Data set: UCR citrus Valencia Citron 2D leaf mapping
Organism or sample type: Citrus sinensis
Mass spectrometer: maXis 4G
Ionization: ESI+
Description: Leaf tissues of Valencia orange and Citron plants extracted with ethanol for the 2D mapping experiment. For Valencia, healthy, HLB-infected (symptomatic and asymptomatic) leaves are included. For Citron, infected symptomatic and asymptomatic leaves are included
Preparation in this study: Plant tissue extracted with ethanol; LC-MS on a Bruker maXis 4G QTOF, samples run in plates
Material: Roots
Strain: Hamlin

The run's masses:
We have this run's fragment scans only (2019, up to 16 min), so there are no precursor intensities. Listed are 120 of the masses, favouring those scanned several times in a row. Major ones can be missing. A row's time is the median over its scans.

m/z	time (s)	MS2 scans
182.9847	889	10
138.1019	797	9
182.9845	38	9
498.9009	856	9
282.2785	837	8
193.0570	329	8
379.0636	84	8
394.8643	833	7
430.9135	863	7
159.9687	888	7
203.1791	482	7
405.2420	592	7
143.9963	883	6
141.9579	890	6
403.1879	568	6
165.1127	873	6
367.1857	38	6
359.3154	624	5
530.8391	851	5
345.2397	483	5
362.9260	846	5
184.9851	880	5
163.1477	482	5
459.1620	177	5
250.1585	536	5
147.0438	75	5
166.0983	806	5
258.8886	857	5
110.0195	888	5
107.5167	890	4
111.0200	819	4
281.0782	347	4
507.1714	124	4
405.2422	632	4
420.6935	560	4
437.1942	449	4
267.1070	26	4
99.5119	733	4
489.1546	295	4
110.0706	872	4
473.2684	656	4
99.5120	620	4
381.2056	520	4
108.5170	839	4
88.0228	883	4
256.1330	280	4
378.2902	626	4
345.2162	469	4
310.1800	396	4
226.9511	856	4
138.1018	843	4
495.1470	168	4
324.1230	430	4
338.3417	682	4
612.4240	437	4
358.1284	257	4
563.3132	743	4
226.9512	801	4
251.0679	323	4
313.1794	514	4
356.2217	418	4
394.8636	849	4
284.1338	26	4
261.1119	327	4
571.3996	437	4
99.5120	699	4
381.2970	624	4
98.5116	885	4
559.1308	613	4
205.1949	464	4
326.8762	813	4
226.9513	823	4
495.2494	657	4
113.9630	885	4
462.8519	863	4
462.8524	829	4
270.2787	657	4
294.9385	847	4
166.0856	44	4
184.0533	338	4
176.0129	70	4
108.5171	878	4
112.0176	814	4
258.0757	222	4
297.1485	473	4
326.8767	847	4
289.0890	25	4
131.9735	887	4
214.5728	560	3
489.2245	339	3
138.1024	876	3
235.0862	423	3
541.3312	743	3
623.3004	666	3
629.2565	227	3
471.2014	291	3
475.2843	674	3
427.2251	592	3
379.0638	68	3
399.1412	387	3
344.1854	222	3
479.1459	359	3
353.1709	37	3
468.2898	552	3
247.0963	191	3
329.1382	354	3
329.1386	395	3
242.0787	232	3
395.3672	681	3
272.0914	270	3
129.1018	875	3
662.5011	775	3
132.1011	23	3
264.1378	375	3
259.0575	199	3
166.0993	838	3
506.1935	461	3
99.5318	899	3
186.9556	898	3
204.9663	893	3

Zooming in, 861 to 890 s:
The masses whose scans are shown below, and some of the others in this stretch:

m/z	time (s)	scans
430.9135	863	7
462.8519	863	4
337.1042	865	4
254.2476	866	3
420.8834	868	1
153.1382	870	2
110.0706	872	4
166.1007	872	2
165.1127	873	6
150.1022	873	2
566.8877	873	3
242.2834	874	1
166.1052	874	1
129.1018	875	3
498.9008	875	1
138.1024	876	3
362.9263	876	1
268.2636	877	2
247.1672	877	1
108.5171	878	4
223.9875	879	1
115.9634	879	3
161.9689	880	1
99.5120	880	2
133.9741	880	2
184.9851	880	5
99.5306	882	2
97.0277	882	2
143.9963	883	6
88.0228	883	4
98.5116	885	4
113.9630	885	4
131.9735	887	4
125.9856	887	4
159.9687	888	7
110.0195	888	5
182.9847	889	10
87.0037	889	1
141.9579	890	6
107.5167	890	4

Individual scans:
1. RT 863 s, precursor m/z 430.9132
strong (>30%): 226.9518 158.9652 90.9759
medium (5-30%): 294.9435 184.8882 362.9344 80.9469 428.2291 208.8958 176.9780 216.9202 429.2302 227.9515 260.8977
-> Reads as salt cluster ion. Confidence 0.80.

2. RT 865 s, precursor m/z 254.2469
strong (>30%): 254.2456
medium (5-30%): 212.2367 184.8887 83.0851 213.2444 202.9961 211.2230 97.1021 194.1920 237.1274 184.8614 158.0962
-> Precursor loses C2H2O to 212.2367. Peaks explained: 212.2367 C14H30N+, 83.0851 C6H11+. Tentative composition C16H32NO+.

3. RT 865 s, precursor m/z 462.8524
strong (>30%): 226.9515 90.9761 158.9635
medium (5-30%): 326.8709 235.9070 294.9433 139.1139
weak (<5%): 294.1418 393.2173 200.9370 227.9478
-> Reads as inorganic or metal-containing ion. Confidence 0.80.

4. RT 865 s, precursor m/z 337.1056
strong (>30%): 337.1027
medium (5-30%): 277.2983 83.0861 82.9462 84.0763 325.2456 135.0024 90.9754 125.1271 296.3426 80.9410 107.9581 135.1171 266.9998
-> Small ions: 135.1171 C10H15+, 83.0861 C6H11+. No formula scored well. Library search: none.

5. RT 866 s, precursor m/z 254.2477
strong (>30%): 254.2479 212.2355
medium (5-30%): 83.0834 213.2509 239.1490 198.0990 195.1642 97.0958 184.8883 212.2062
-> Precursor loses C2H2O to 212.2355. Tentative composition C16H32NO+. Confidence 0.86.
Ranked candidates for C16H31NO [M+H]+: 0.26 N-[(Z)-tetradec-9-enyl]acetamide, CCCCC=CCCCCCCCCNC(C)=O | 0.74 something else

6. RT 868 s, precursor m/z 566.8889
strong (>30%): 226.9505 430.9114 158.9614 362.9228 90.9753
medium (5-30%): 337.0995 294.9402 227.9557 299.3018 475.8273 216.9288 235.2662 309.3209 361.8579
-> Reads as salt cluster ion. A better scan would help confirm this. Confidence 0.73.

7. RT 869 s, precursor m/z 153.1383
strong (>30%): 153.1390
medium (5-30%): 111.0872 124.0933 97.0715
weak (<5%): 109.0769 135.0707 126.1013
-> Tentative composition C9H17N2+.

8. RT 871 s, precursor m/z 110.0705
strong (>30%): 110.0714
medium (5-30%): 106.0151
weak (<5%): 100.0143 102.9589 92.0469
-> Composition C5H8N3+; not identified further. A better scan would help confirm this.

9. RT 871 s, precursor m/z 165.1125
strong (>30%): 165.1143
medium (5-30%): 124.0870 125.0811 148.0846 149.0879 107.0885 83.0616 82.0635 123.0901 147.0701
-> Tentative composition C8H13N4+. A better scan would help confirm this. Confidence 0.86.

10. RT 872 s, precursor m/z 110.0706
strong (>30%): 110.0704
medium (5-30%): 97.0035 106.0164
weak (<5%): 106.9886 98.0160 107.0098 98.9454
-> Tentative composition C5H8N3+. A better scan would help confirm this.

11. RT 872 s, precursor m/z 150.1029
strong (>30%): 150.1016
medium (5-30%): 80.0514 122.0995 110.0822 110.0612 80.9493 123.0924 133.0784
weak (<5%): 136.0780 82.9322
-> Precursor loses HCN to 123.0924. C8H12N3+; most likely C8H11N3 as [M+H]+. No structure assigned.

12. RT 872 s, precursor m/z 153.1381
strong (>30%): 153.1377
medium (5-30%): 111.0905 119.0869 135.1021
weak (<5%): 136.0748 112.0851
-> Precursor loses C3H6 to 111.0905. Composition C9H17N2+; not identified further.

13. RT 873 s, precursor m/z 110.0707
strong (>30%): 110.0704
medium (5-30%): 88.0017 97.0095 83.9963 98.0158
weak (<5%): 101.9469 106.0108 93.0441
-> Precursor loses NH3 to 93.0441. Composition C5H8N3+; not identified further. A better scan would help confirm this.

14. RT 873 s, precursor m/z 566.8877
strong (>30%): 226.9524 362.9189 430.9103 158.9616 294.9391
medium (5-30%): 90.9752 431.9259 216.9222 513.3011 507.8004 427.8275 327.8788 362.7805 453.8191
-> Reads as salt cluster ion. Confidence 0.80.

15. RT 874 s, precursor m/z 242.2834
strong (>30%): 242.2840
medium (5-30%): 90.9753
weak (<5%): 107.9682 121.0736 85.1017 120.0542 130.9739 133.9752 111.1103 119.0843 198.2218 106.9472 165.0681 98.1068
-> Composition C16H36N+; not identified further. A better scan would help confirm this.

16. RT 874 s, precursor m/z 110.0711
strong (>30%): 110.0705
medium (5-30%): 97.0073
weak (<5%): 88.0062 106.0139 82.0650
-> C5H8N3+; most likely C5H7N3 as [M+H]+. No structure assigned.

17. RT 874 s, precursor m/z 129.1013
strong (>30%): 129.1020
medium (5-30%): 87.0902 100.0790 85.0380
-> Precursor loses C2H2O to 87.0902. C6H13N2O+; most likely C6H12N2O as [M+H]+. No structure assigned. A better scan would help confirm this. Confidence 0.86.
Ranked candidates for C6H12N2O [M+H]+: 0.11 1-Acetylpiperazine, CC(=O)N1CCNCC1 | 0.89 something else

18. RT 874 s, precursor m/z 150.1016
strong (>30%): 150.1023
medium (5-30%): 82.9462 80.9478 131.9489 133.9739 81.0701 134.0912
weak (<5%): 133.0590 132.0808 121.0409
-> Composition C8H12N3+; not identified further. A better scan would help confirm this.

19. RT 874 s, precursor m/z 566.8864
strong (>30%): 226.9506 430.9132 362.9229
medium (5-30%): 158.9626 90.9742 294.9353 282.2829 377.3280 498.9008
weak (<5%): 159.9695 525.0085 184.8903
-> Reads as salt cluster ion. Confidence 0.80.

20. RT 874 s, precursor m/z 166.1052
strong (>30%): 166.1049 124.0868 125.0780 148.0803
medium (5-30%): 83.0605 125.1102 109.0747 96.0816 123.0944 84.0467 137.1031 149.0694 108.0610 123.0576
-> Small ions: 83.0605 C4H7N2+. No formula scored well. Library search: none.

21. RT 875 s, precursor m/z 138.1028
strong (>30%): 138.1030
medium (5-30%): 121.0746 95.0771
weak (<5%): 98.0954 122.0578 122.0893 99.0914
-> Fragments: 121.0746 C7H9N2+, 99.0914 C5H11N2+, 98.0954 C6H12N+. C7H12N3+; most likely C7H11N3 as [M+H]+. No structure assigned. Confidence 0.88.
Ranked candidates: 0.11 4-iminocyclohexene-1-carboximidamide, N=C1CC=C(C(=N)N)CC1 as [M+H]+ | 0.05 4,5,6,7-tetrahydro-1H-indazol-5-amine, NC1CCc2[nH]ncc2C1 as [M+H]+ | 0.03 4,6-dimethylpyridin-1-ium-1,2-diamine, Cc1cc(C)[n+](N)c(N)c1 as [M]+ | 0.81 something else

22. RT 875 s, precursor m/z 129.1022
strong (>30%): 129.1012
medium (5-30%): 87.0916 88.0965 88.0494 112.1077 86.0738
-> Precursor loses C2H2O to 87.0916. C6H13N2O+; most likely C6H12N2O as [M+H]+. No structure assigned.

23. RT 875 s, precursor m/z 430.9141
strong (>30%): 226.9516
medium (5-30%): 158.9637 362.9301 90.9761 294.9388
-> Reads as salt cluster ion. Confidence 0.80.

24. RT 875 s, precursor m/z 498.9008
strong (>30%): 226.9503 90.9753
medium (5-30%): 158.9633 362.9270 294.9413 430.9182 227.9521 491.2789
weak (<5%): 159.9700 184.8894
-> Reads as salt cluster ion. Confidence 0.80.

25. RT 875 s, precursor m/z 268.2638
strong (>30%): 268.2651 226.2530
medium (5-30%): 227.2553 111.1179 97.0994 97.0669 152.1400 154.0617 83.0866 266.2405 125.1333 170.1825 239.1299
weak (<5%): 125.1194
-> Precursor loses C2H2O to 226.2530. Fragments: 226.2530 C15H32N+, 111.1179 C8H15+, 83.0866 C6H11+. C17H34NO+; most likely C17H33NO as [M+H]+. No structure assigned. Confidence 0.72.

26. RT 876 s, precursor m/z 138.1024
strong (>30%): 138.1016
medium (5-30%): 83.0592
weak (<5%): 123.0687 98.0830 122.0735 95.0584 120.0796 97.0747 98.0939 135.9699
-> Peaks explained: 97.0747 C5H9N2+, 83.0592 C4H7N2+. Tentative composition C7H12N3+.

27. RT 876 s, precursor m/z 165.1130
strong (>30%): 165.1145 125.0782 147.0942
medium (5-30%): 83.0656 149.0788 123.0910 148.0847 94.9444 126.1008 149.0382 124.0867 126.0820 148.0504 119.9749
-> Composition C8H13N4+; not identified further. A better scan would help confirm this.

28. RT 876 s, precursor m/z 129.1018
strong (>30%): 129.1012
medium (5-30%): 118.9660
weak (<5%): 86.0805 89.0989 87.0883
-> Composition C6H13N2O+; not identified further. A better scan would help confirm this.

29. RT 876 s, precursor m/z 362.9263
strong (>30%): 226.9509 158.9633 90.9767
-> Reads as salt cluster ion. Confidence 0.80.

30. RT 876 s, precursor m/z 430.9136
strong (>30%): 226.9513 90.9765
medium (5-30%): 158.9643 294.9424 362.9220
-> Reads as salt cluster ion. Confidence 0.80.

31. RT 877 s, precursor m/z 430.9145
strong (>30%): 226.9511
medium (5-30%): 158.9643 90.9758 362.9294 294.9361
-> Reads as salt cluster ion. Confidence 0.80.

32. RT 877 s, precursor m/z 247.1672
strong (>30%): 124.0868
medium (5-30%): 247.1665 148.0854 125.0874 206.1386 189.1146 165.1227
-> Tentative composition C12H19N6+. A better scan would help confirm this. Confidence 0.82.

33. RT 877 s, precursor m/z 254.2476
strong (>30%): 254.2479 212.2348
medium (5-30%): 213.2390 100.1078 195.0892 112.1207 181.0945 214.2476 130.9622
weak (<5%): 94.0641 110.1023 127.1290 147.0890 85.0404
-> Composition C16H32NO+; not identified further. A better scan would help confirm this.

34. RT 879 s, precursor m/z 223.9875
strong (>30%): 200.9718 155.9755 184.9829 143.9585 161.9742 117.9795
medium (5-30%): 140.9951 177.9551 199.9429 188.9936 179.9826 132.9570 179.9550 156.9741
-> Reads as inorganic or metal-containing ion. A better scan would help confirm this. Confidence 0.78.

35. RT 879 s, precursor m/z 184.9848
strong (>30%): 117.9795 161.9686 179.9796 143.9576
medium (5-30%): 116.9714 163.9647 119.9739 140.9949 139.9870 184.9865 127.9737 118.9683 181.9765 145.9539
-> Reads as inorganic or metal-containing ion. Confidence 0.80.

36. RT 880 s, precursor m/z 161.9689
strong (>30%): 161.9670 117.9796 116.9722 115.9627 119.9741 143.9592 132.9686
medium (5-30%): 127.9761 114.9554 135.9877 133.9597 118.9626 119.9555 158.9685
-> Reads as inorganic or metal-containing ion. A better scan would help confirm this. Confidence 0.78.

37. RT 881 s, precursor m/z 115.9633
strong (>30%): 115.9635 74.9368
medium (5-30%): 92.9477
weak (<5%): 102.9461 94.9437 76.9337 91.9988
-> Reads as inorganic or metal-containing ion. Confidence 0.80.

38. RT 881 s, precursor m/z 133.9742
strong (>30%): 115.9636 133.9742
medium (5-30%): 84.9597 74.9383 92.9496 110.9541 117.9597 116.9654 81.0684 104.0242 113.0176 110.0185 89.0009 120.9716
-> Reads as inorganic or metal-containing ion. Confidence 0.80.

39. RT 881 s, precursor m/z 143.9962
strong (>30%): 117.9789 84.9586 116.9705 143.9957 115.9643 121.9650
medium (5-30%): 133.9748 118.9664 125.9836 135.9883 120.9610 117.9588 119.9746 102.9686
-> Reads as inorganic or metal-containing ion. Confidence 0.80.

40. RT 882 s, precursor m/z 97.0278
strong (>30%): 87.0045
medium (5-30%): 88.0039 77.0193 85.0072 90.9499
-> Tentative composition C5H5O2+. A better scan would help confirm this. Much of the strong signal is not assigned to this ion.

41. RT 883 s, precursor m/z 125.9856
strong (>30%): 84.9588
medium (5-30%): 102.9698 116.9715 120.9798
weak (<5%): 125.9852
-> Reads as calcium adduct ion (CaC3H4NO2+). Confidence 0.89.

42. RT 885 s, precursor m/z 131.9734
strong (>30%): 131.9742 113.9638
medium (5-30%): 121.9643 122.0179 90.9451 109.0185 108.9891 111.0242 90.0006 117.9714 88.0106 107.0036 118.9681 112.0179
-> Reads as iron adduct ion (FeC2H6NO2+). A better scan would help confirm this. Confidence 0.95.

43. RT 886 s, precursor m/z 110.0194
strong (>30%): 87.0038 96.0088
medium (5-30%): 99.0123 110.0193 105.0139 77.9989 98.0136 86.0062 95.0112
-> Reads as inorganic or metal-containing ion. Confidence 0.81.

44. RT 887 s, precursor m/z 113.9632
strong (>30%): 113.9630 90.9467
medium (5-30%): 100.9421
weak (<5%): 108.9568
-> Reads as inorganic or metal-containing ion. Confidence 0.80.

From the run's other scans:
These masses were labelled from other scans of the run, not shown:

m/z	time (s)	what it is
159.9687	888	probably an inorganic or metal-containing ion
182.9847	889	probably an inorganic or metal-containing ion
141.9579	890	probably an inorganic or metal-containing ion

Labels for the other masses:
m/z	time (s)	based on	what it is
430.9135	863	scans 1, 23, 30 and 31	probably a salt cluster ion
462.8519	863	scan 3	probably an inorganic or metal-containing ion
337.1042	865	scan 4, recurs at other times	not assigned (perhaps background, or a peak's tail)
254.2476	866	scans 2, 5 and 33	tentatively C16H32NO+
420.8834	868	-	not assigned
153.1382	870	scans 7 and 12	tentatively C9H17N2+
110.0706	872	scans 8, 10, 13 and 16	probably C5H7N3 [M+H]+
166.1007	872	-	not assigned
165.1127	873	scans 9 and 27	tentatively C8H13N4+
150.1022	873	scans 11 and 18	probably C8H11N3 [M+H]+
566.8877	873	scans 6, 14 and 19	probably a salt cluster ion
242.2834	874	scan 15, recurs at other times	probably C16H36N+ (perhaps background, or a peak's tail)
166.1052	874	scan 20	not assigned
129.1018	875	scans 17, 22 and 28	probably C6H12N2O [M+H]+
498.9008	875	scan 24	probably a salt cluster ion
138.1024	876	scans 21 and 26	probably C7H11N3 [M+H]+
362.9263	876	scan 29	probably a salt cluster ion
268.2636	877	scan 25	probably C17H33NO [M+H]+
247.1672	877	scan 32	tentatively C12H19N6+
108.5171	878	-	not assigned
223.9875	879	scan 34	probably an inorganic or metal-containing ion
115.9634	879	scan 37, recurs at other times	probably an inorganic or metal-containing ion (perhaps background, or a peak's tail)
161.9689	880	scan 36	probably an inorganic or metal-containing ion
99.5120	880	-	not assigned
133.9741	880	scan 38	probably an inorganic or metal-containing ion
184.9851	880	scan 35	probably an inorganic or metal-containing ion
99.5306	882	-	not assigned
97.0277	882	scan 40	tentatively C5H5O2+ (the spectrum may be mixed)
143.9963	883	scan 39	probably an inorganic or metal-containing ion
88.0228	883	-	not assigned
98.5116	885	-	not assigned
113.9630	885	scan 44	probably an inorganic or metal-containing ion
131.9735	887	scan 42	probably an iron adduct ion
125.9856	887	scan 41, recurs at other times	probably a calcium adduct ion (perhaps background, or a peak's tail)
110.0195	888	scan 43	probably an inorganic or metal-containing ion
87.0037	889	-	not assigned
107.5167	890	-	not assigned